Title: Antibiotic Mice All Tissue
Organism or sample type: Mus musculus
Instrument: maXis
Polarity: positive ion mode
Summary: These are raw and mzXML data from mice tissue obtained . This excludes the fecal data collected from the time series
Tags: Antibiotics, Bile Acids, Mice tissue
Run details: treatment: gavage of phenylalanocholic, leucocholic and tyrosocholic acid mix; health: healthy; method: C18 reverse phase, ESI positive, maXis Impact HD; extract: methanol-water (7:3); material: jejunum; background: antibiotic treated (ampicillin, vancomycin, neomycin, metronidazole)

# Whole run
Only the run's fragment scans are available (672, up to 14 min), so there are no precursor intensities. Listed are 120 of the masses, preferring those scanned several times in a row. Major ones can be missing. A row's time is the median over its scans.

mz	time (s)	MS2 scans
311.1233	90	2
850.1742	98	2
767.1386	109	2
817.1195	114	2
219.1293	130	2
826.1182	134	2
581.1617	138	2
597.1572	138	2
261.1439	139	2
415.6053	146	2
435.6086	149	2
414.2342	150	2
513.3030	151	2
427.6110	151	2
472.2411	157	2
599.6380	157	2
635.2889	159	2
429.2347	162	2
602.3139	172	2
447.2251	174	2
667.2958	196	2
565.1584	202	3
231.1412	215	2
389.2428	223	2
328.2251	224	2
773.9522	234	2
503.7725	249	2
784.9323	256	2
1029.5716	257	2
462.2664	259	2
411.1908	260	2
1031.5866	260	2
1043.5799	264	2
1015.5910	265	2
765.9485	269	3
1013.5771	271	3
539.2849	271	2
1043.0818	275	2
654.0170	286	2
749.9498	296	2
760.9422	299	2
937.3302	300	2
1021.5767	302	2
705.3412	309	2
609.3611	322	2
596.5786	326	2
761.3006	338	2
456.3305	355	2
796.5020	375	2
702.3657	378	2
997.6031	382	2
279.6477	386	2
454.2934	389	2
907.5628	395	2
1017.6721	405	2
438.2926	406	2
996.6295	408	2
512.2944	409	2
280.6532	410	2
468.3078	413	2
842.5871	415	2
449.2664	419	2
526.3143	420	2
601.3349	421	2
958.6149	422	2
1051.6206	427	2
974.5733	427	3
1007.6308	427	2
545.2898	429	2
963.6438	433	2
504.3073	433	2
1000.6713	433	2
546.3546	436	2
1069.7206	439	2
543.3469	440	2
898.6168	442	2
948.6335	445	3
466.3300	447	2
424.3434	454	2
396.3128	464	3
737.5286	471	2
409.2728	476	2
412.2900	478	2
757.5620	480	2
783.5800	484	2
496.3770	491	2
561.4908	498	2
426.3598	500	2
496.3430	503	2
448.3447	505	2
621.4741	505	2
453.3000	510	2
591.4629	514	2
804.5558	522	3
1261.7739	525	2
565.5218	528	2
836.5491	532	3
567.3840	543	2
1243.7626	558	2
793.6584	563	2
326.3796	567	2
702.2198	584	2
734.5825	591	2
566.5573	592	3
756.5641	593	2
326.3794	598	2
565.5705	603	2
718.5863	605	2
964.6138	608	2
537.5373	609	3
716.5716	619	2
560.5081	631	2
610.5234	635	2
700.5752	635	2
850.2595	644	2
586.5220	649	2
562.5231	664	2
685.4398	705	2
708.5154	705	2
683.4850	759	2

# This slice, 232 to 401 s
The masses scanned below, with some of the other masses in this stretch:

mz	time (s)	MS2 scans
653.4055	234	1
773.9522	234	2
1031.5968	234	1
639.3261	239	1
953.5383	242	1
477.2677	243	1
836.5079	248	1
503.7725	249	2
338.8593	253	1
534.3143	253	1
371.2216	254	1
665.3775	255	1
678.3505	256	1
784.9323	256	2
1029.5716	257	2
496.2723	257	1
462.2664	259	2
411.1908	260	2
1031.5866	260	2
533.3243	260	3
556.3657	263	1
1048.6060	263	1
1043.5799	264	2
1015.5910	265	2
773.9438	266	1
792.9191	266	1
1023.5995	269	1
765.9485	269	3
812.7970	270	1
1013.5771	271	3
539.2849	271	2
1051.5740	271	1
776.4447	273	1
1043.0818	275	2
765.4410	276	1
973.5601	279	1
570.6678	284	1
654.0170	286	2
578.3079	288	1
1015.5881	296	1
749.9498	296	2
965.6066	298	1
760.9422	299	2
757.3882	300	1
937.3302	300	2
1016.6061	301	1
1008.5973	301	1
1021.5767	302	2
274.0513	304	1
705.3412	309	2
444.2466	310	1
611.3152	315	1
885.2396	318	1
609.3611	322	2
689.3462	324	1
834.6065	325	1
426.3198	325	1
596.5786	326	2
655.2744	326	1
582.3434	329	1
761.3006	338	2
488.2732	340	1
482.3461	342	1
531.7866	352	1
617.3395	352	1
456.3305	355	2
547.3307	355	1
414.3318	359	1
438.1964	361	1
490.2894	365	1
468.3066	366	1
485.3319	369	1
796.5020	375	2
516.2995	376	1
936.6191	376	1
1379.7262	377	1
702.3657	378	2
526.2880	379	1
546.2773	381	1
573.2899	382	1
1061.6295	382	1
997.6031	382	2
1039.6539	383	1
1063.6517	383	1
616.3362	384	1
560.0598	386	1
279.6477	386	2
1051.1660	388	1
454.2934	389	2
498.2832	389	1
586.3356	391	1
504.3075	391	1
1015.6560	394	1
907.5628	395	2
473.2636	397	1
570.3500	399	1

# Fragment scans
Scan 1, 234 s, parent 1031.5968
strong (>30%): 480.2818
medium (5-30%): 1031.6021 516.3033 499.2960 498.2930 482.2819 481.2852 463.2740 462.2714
Composition C52H91N2O14S2+; not identified further. Confidence 0.94. Likely class: Steroids and steroid derivatives.

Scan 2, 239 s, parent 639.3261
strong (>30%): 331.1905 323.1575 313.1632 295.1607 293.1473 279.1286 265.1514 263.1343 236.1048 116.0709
Tentative composition C30H47N4O11+. Confidence 0.71.
Ranked candidates for C30H46N4O11 [M+H]+:
- 11% CC(C)CC(NC(=O)C(NCC(=O)C(O)C(O)C(O)CO)C(C)O)C(=O)NC(Cc1ccccc1)C(=O)N1CCCC1C(=O)O (in silico)
- 6% CCC(C)C(NC(=O)C(NCC(=O)C(O)C(O)C(O)CO)C(C)O)C(=O)NC(Cc1ccccc1)C(=O)N1CCCC1C(=O)O (in silico)
- 83% other
Fragment ions:
- m/z 295.1607 C10H23N4O6+
- m/z 279.1286 C9H19N4O6+
- m/z 263.1343 C9H19N4O5+
- m/z 116.0709 C5H10NO2+

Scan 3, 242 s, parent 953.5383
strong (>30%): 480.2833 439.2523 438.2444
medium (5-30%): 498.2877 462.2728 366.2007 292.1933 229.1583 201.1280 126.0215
Tentative composition C48H73N8O12+. This ion alone may not settle the call. Confidence 0.69.
Fragment ions:
- m/z 229.1583 C16H21O+
- m/z 201.1280 C14H17O+

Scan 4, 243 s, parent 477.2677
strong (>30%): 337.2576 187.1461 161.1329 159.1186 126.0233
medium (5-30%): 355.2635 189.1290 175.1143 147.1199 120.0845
C24H37N4O6+; most likely C24H36N4O6 as [M+H]+. No structure assigned.

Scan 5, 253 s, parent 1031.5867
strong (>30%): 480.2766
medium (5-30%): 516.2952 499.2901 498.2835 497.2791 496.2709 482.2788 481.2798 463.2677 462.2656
Composition C52H91N2O14S2+; not identified further. Confidence 1.00. Likely class: Steroids and steroid derivatives.

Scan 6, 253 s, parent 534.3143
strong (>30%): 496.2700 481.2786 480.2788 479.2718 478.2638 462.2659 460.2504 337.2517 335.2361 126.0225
Tentative composition C26H48NO8S+. This ion alone may not settle the call. Confidence 0.51.
Fragment ions:
- m/z 481.2786 C23H45O8S+ (loss of C3H3N)
- m/z 480.2788 C26H42NO5S+ (loss of 3 H2O)
- m/z 479.2718 C23H43O8S+ (loss of C3H5N)
- m/z 462.2659 C26H40NO4S+
- m/z 126.0225 C2H8NO3S+

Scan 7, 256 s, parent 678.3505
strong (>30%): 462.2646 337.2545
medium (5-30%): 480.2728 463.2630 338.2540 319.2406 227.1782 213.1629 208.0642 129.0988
Tentatively CC(CCC(=O)NCCS(=O)(=O)O)C1CCC2C3C(O)CC4CC(OC5OC(CO)C(O)C(O)C5O)CCC4(C)C3CC(O)C12C or a related isomer (C32H55NO12S, [M+H]+). Confidence 0.52. Likely class: Steroids and steroid derivatives.
Ranked candidates for C32H55NO12S [M+H]+:
- 43% CC(CCC(=O)NCCS(=O)(=O)O)C1CCC2C3C(O)CC4CC(OC5OC(CO)C(O)C(O)C5O)CCC4(C)C3CC(O)C12C
- 57% other
Fragment ions:
- m/z 463.2630 C26H39O7+
- m/z 319.2406 C24H31+
- m/z 227.1782 C17H23+
- m/z 213.1629 C16H21+
- m/z 208.0642 C7H14NO4S+

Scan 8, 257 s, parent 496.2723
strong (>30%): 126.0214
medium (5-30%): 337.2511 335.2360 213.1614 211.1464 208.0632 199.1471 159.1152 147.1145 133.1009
Composition C26H42NO6S+; not identified further. Confidence 0.97. Likely class: Steroids and steroid derivatives.
Ranked candidates:
- 6% CC(C=CC(=O)NCCS(=O)(=O)O)C1CCC2C3C(O)C(O)C4CC(O)CCC4(C)C3CCC12C as [M+H-H2O]+
- 4% CC(CCC(=O)NCCS(=O)(=O)O)C1CCC2C3CCC4CC(=O)CCC4(C)C3=CC(O)C12C as [M+H]+ (in silico)
- 90% other
Fragment ions:
- m/z 337.2511 C24H33O+
- m/z 213.1614 C16H21+
- m/z 211.1464 C16H19+
- m/z 208.0632 C7H14NO4S+
- m/z 199.1471 C15H19+
- m/z 159.1152 C12H15+
- m/z 133.1009 C10H13+
- m/z 126.0214 C2H8NO3S+

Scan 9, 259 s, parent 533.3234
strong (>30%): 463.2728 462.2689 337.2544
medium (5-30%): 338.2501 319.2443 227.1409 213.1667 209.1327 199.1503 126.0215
[M+NH4]+ of C26H45NO7S, probably Taurocholic acid, CC(CCC(=O)NCCS(=O)(=O)O)C1CCC2C3C(O)CC4CC(O)CCC4(C)C3CC(O)C12C. Confidence 0.71. Likely class: Steroids and steroid derivatives.
Ranked candidates for C26H45NO7S [M+NH4]+:
- 71% Taurocholic acid, CC(CCC(=O)NCCS(=O)(=O)O)C1CCC2C3C(O)CC4CC(O)CCC4(C)C3CC(O)C12C
- 7% CC(CCC(=O)NCCS(=O)(=O)O)C1CCC2C3(O)CCC4CC(O)CCC4(C)C3CC(O)C12C
- 5% CC1CC(O)CC2CC(O)C3C(CC(O)C4(C)C(C(C)CCC(=O)NCCS(=O)(=O)O)CCC34)C12
- 3% CC(CCC(=O)NCCS(=O)(=O)O)C1CCC2C3CC(O)C4CC(O)CCC4(C)C3CC(O)C12C
- 3% CC(CCC(=O)NCCS(=O)(=O)O)C1CCC2(O)C3C(O)CC4CC(O)CCC4(C)C3CCC12C
- 11% other
Fragment ions:
- m/z 462.2689 C26H40NO4S+
- m/z 213.1667 C13H25S+
- m/z 199.1503 C12H23S+
- m/z 126.0215 C2H8NO3S+

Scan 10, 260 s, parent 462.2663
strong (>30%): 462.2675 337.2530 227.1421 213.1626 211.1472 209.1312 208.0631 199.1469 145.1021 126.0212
Tentative composition C26H40NO4S+. May be an in-source fragment. Confidence 0.64.
Fragment ions:
- m/z 462.2675 C26H40NO4S+ precursor
- m/z 227.1421 C16H19O+
- m/z 213.1626 C16H21+
- m/z 211.1472 C16H19+
- m/z 209.1312 C16H17+
- m/z 208.0631 C7H14NO4S+
- m/z 199.1469 C15H19+
- m/z 145.1021 C11H13+
- m/z 126.0212 C2H8NO3S+

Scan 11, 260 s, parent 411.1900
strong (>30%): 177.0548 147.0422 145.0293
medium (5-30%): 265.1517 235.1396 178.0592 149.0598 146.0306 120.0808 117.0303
[M+H]+ of C23H26N2O5, probably COc1cc(C=CC(=O)NCCCCNC(=O)C=Cc2ccc(O)cc2)ccc1O. Confidence 0.76. Likely class: Cinnamic acids and derivatives.
Ranked candidates for C23H26N2O5 [M+H]+:
- 76% COc1cc(C=CC(=O)NCCCCNC(=O)C=Cc2ccc(O)cc2)ccc1O
- 24% other
Fragment ions:
- m/z 265.1517 C14H21N2O3+
- m/z 177.0548 C10H9O3+ feruloyl acylium
- m/z 149.0598 C9H9O2+
- m/z 147.0422 C9H7O2+ coumaroyl acylium
- m/z 145.0293 C9H5O2+
- m/z 120.0808 C8H10N+
- m/z 117.0303 C3H5N2O3+

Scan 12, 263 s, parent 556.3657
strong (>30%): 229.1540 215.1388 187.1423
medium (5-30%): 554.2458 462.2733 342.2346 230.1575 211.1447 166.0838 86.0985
C27H50N5O7+; most likely C27H49N5O7 as [M+H]+. No structure assigned. Confidence 0.94. Likely class: Polypeptides.
Fragment ions:
- m/z 229.1540 C11H21N2O3+
- m/z 215.1388 C10H19N2O3+
- m/z 211.1447 C11H19N2O2+

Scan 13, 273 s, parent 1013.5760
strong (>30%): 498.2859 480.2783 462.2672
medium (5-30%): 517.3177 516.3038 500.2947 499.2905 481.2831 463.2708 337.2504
Tentative composition C52H89N2O13S2+. This ion alone may not settle the call. Confidence 0.64.

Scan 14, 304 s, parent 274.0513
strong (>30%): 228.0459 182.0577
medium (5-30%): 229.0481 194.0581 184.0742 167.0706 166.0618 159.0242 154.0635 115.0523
Composition C14H12NO3S+; not identified further. Confidence 0.99.
Fragment ions:
- m/z 228.0459 C13H10NOS+ (loss of CH2O2)
- m/z 194.0581 C13H8NO+ (loss of CH4O2S)
- m/z 182.0577 C12H8NO+ (loss of C2H4O2S)
- m/z 154.0635 C11H8N+
- m/z 115.0523 C9H7+

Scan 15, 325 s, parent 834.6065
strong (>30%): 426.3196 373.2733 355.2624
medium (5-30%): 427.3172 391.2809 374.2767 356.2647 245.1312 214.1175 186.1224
Composition C48H84NO10+; not identified further. Confidence 0.97. Likely class: Steroids and steroid derivatives.
Fragment ions:
- m/z 427.3172 C28H43O3+
- m/z 391.2809 C24H39O4+
- m/z 373.2733 C24H37O3+
- m/z 355.2624 C24H35O2+
- m/z 245.1312 C19H17+

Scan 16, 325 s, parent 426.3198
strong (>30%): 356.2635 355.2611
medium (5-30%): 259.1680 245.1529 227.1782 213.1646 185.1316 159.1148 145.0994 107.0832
[M+NH4]+ of C24H40O5: cholic acid, CC(CCC(=O)O)C1CCC2C3C(O)CC4CC(O)CCC4(C)C3CC(O)C12C, or an isomer much like it. Confidence 0.93. Likely class: Steroids and steroid derivatives.
Ranked candidates for C24H40O5 [M+NH4]+:
- 42% cholic acid, CC(CCC(=O)O)C1CCC2C3C(O)CC4CC(O)CCC4(C)C3CC(O)C12C
- 10% Muricholic acid, CC(CCC(=O)O)C1CCC2C3C(O)C(O)C4CC(O)CCC4(C)C3CCC12C
- 7% CC(CCC(=O)O)C1C(O)CC2C3C(O)CC4CCCCC4(C)C3CC(O)C21C
- 5% CC(CCC(=O)O)C1CC(O)C2C3CCC4CC(O)CCC4(C)C3C(O)CC12C
- 4% 1,3,12-Trihydroxycholan-24-oic acid, CC(CCC(=O)O)C1CCC2C3CCC4CC(O)CC(O)C4(C)C3CC(O)C12C
- 32% other
Fragment ions:
- m/z 355.2611 C24H35O2+
- m/z 227.1782 C17H23+
- m/z 213.1646 C16H21+
- m/z 185.1316 C14H17+
- m/z 159.1148 C12H15+
- m/z 145.0994 C11H13+

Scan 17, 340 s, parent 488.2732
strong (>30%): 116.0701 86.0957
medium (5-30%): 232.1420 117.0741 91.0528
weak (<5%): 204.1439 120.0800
Composition C26H38N3O6+; not identified further. Confidence 0.96. Likely class: Carboxylic acids and derivatives.
Fragment ions:
- m/z 120.0800 C8H10N+
- m/z 116.0701 C5H10NO2+
- m/z 91.0528 C7H7+
- m/z 86.0957 C5H12N+

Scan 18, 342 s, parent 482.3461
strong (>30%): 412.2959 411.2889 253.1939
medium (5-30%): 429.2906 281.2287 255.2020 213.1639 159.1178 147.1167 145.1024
C27H48NO6+; most likely C27H44O6 as [M+NH4]+. No structure assigned. Confidence 0.94. Likely class: Steroids and steroid derivatives.
Fragment ions:
- m/z 411.2889 C27H39O3+
- m/z 253.1939 C19H25+
- m/z 213.1639 C16H21+
- m/z 159.1178 C12H15+
- m/z 147.1167 C11H15+
- m/z 145.1024 C11H13+

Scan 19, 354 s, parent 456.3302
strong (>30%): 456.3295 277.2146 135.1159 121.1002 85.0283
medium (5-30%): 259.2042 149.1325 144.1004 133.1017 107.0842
Composition C25H46NO6+; not identified further. Confidence 0.93.
Fragment ions:
- m/z 456.3295 C25H46NO6+ precursor
- m/z 277.2146 C18H29O2+
- m/z 149.1325 C11H17+
- m/z 144.1004 C7H14NO2+
- m/z 135.1159 C10H15+
- m/z 133.1017 C10H13+
- m/z 121.1002 C9H13+
- m/z 107.0842 C8H11+
- m/z 85.0283 C4H5O2+

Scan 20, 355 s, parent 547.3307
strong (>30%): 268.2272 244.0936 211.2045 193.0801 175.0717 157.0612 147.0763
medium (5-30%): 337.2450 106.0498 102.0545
C25H47N4O9+; most likely C25H46N4O9 as [M+H]+. No structure assigned. Confidence 0.96. Likely class: Polypeptides.
Ranked candidates for C25H46N4O9 [M+H]+:
- 16% CCCCCCCCCCCCCC(=O)NCC(=O)NC(CO)C(=O)NC(CO)C(=O)NC(CO)C(=O)O (in silico)
- 84% other
Fragment ions:
- m/z 268.2272 C16H30NO2+
- m/z 211.2045 C14H27O+
- m/z 193.0801 C6H13N2O5+
- m/z 175.0717 C6H11N2O4+
- m/z 157.0612 C6H9N2O3+
- m/z 147.0763 C5H11N2O3+
- m/z 106.0498 C3H8NO3+
- m/z 102.0545 C4H8NO2+

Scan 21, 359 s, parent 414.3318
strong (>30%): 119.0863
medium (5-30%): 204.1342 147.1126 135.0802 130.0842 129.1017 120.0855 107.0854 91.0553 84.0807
C22H44N3O4+; most likely C22H43N3O4 as [M+H]+. No structure assigned. Confidence 0.75.
Ranked candidates for C22H43N3O4 [M+H]+:
- 19% CCCCCCCCCCCCCC(=O)NCC(=O)NC(CCCCN)C(=O)O (in silico)
- 81% other
Fragment ions:
- m/z 204.1342 C8H18N3O3+
- m/z 147.1126 C6H15N2O2+
- m/z 135.0802 C9H11O+
- m/z 130.0842 C6H12NO2+
- m/z 129.1017 C6H13N2O+
- m/z 119.0863 C9H11+
- m/z 107.0854 C8H11+
- m/z 91.0553 C7H7+
- m/z 84.0807 C5H10N+

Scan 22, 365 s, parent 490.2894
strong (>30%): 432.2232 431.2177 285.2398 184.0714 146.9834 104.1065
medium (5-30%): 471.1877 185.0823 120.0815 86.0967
Tentatively the lipid LPC 14:0 (C22H46NO7P, [M+Na]+). Confidence 0.66.
Fragment ions:
- m/z 431.2177 C19H37NaO7P+ (loss of C3H9N)
- m/z 285.2398 C17H33O3+
- m/z 185.0823 C9H13O4+
- m/z 120.0815 C8H10N+
- m/z 104.1065 C5H14NO+
- m/z 86.0967 C5H12N+

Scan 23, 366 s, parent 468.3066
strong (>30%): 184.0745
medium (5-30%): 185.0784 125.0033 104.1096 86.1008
Appears at about the same time as scan 22, and the two masses fit one molecule, C22H46NO7P, as [M+Na]+ there and [M+H]+ here. The ion is then C22H47NO7P+.

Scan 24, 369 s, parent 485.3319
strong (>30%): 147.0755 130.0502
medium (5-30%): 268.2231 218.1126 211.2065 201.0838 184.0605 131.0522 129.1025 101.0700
Comes out with scan 22, and together they fit one molecule, C22H46NO7P, as [M+Na]+ there and [M+NH4]+ here. Going by this scan only: C24H45N4O6+; most likely C24H44N4O6 as [M+H]+. No structure assigned. Confidence 0.90. Likely class: Carboxylic acids and derivatives.
Ranked candidates for C24H44N4O6 [M+H]+:
- 49% CCCCCCCCCCCCCC(=O)NCC(=O)NC(C)C(=O)NC(CCC(N)=O)C(=O)O
- 51% other
Fragment ions:
- m/z 218.1126 C8H16N3O4+
- m/z 211.2065 C14H27O+
- m/z 184.0605 C8H10NO4+
- m/z 147.0755 C5H11N2O3+
- m/z 130.0502 C5H8NO3+
- m/z 129.1025 C6H13N2O+
- m/z 101.0700 C4H9N2O+

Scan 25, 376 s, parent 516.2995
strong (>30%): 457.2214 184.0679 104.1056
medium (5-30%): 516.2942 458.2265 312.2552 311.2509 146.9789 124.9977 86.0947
Tentatively Taurocholic acid, CC(CCC(=O)NCCS(=O)(=O)O)C1CCC2C3C(O)CC4CC(O)CCC4(C)C3CC(O)C12C or a related isomer (C26H45NO7S, [M+H]+). This scan alone may not settle the call. Confidence 0.58.
Fragment ions:
- m/z 516.2942 C26H46NO7S+ precursor
- m/z 457.2214 C23H37O7S+ (loss of C3H9N)
- m/z 104.1056 C5H14NO+
- m/z 86.0947 C5H12N+

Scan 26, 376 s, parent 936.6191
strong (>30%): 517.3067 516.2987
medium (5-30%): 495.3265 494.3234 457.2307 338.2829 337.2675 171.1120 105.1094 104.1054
Tentative composition C44H93N2O14P2+. What was isolated is the M+1 isotope of that ion. Confidence 0.67.

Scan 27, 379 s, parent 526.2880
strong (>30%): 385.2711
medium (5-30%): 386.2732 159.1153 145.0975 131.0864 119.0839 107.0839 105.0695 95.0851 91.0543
Composition C27H45NO7P+; not identified further. Confidence 1.00. Likely class: Glycerophospholipids.
Fragment ions:
- m/z 159.1153 C12H15+
- m/z 131.0864 C10H11+
- m/z 119.0839 C9H11+
- m/z 107.0839 C8H11+
- m/z 105.0695 C8H9+
- m/z 95.0851 C7H11+
- m/z 91.0543 C7H7+

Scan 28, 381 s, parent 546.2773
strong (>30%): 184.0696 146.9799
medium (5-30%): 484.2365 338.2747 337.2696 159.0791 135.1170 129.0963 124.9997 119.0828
Tentative composition C26H45NO9P+. This scan alone may not settle the call. Confidence 0.72.
Fragment ions:
- m/z 337.2696 C21H37O3+
- m/z 159.0791 C11H11O+
- m/z 135.1170 C10H15+
- m/z 124.9997 C2H6O4P+

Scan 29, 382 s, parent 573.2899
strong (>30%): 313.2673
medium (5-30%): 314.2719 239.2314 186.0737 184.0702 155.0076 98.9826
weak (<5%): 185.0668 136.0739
Tentative composition C30H47NaO7P+. This ion alone may not settle the call. Confidence 0.67.

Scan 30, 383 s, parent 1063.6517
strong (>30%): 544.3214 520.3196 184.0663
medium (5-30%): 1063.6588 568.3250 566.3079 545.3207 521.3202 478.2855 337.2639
Tentative composition C52H100N2NaO14P2+. What was isolated is the M+2 isotope of that ion.

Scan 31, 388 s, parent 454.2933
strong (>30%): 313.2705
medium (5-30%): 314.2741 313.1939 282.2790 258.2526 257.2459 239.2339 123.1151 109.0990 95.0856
Probably LPE 16:0, C21H44NO7P, as [M+H]+. Confidence 0.80.
Fragment ions:
- m/z 313.2705 C19H37O3+
- m/z 282.2790 C18H36NO+
- m/z 257.2459 C16H33O2+
- m/z 239.2339 C16H31O+
- m/z 123.1151 C9H15+
- m/z 95.0856 C7H11+

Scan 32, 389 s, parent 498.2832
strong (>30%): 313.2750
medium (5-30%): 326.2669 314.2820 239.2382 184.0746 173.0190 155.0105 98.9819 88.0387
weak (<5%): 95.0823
Probably LPS 16:0, C22H44NO9P, as [M+H]+. Confidence 0.74.
Fragment ions:
- m/z 326.2669 C19H36NO3+
- m/z 313.2750 C19H37O3+
- m/z 239.2382 C16H31O+
- m/z 173.0190 C3H10O6P+
- m/z 155.0105 C3H8O5P+
- m/z 88.0387 C3H6NO2+

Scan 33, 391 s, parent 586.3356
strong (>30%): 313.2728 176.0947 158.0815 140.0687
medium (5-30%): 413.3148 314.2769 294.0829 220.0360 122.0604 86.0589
Tentative composition C26H53NO11P+. This scan alone may not settle the call. Confidence 0.69.
Fragment ions:
- m/z 413.3148 C24H46O3P+
- m/z 313.2728 C19H37O3+
- m/z 220.0360 C7H11NO5P+
- m/z 158.0815 C7H12NO3+
- m/z 140.0687 C7H10NO2+
- m/z 122.0604 C7H8NO+
- m/z 86.0589 C4H8NO+

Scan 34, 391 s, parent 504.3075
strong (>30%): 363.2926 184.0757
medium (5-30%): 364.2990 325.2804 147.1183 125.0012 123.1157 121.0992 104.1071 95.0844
Tentative composition C25H47NO7P+. Confidence 0.59. Likely class: Glycerophospholipids.
Fragment ions:
- m/z 364.2990 C19H43NO3P+
- m/z 363.2926 C23H39O3+
- m/z 184.0757 C12H10NO+
- m/z 147.1183 C11H15+
- m/z 125.0012 C2H6O4P+
- m/z 123.1157 C9H15+
- m/z 121.0992 C9H13+
- m/z 104.1071 C5H14NO+
- m/z 95.0844 C7H11+

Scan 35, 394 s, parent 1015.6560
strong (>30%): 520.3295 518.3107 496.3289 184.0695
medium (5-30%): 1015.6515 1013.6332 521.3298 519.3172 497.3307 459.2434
Tentative composition C48H100N2NaO14P2+. What was isolated is the M+2 isotope of that ion. Confidence 0.62.

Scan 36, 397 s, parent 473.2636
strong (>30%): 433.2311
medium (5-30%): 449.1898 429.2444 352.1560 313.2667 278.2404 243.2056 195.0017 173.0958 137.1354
Tentative composition C22H43NaO7P+. This ion alone may not settle the call. Confidence 0.77.
Fragment ions:
- m/z 195.0017 C3H9NaO6P+
- m/z 173.0958 C12H13O+

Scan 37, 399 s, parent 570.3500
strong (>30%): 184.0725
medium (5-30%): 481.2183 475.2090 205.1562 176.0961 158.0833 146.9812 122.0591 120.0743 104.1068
Tentative composition C30H53NO7P+. Confidence 0.80. Likely class: Glycerophospholipids.
Fragment ions:
- m/z 205.1562 C14H21O+
- m/z 184.0725 C5H15NO4P+
- m/z 122.0591 C7H8NO+
- m/z 104.1068 C5H14NO+

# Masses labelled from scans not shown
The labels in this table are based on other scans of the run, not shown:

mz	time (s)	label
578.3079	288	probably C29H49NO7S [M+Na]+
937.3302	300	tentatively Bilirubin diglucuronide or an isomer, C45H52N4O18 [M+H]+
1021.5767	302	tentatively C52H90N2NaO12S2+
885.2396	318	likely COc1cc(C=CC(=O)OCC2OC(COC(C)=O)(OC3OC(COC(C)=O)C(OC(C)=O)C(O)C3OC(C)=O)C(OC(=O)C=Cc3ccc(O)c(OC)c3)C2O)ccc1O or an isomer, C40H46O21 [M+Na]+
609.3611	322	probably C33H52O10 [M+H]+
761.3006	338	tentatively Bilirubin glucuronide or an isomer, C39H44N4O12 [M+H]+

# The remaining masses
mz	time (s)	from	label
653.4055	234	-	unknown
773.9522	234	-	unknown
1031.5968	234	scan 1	C52H91N2O14S2+
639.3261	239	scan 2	tentatively C30H47N4O11+
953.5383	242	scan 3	tentatively C48H73N8O12+
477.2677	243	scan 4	probably C24H36N4O6 [M+H]+
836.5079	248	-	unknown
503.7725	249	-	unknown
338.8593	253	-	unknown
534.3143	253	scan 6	tentatively C26H48NO8S+
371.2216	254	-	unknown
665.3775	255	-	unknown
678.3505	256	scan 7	tentatively CC(CCC(=O)NCCS(=O)(=O)O)C1CCC2C3C(O)CC4CC(OC5OC(CO)C(O)C(O)C5O)CCC4(C)C3CC(O)C12C or an isomer, C32H55NO12S [M+H]+
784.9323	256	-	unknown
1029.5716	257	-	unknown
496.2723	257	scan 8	C26H42NO6S+
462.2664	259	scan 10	tentatively C26H40NO4S+
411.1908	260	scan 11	likely COc1cc(C=CC(=O)NCCCCNC(=O)C=Cc2ccc(O)cc2)ccc1O, C23H26N2O5 [M+H]+
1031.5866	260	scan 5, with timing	probably [2M+H]+ of the molecule that gives 533.3243 (likely Taurocholic acid)
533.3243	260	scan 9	likely Taurocholic acid, C26H45NO7S [M+NH4]+
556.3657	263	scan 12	probably C27H49N5O7 [M+H]+
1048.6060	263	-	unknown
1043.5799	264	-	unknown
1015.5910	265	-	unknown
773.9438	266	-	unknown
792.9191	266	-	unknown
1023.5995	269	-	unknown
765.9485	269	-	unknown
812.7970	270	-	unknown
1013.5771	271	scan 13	tentatively C52H89N2O13S2+
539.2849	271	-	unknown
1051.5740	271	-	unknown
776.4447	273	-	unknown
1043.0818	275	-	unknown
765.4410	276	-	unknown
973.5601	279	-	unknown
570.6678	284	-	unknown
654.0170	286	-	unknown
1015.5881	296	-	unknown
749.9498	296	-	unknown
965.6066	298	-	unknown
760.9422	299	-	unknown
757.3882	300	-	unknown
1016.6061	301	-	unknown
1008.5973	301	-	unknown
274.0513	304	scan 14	C14H12NO3S+
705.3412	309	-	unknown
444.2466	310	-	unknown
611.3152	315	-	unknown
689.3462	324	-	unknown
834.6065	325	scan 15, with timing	probably [2M+NH4]+ of the molecule that gives 426.3198 (cholic acid or an isomer)
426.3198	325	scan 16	cholic acid or an isomer, C24H40O5 [M+NH4]+
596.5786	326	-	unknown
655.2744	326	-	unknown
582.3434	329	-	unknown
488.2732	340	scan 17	C26H38N3O6+
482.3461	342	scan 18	probably C27H44O6 [M+NH4]+
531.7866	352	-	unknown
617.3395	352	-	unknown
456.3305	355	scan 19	C25H46NO6+
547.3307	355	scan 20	probably C25H46N4O9 [M+H]+
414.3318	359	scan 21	probably C22H43N3O4 [M+H]+
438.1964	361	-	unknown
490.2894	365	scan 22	tentatively LPC 14:0, C22H46NO7P [M+Na]+
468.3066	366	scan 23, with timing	probably [M+H]+ of the molecule that gives 490.2894 (tentatively LPC 14:0)
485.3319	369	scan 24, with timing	probably C24H44N4O6 [M+H]+, though it may just be [M+NH4]+ of the molecule that gives 490.2894 (tentatively LPC 14:0)
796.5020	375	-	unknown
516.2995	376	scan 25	tentatively Taurocholic acid or an isomer, C26H45NO7S [M+H]+
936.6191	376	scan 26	perhaps an isotope peak of C44H93N2O14P2+
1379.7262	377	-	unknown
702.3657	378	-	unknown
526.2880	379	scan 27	C27H45NO7P+
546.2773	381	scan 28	tentatively C26H45NO9P+
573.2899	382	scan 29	tentatively C30H47NaO7P+
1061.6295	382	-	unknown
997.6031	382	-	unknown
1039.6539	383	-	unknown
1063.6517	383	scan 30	perhaps an isotope peak of C52H100N2NaO14P2+
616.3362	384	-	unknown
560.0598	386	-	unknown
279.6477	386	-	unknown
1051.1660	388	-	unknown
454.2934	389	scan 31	likely LPE 16:0, C21H44NO7P [M+H]+
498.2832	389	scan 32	likely LPS 16:0, C22H44NO9P [M+H]+
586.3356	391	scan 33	tentatively C26H53NO11P+
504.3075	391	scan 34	tentatively C25H47NO7P+
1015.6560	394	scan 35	perhaps an isotope peak of C48H100N2NaO14P2+
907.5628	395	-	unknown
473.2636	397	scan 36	tentatively C22H43NaO7P+
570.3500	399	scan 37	tentatively C30H53NO7P+

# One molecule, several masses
- At 260 s, 2 masses probably come from one molecule, likely Taurocholic acid (C26H45NO7S): 533.3243 [M+NH4]+ and 1031.5866 [2M+H]+.
- At 325 s, 2 masses probably come from one molecule, cholic acid or an isomer (C24H40O5): 426.3198 [M+NH4]+ and 834.6065 [2M+NH4]+.
- At 365 s, 2 masses probably come from one molecule, tentatively LPC 14:0 (C22H46NO7P): 490.2894 [M+Na]+ and 468.3066 [M+H]+.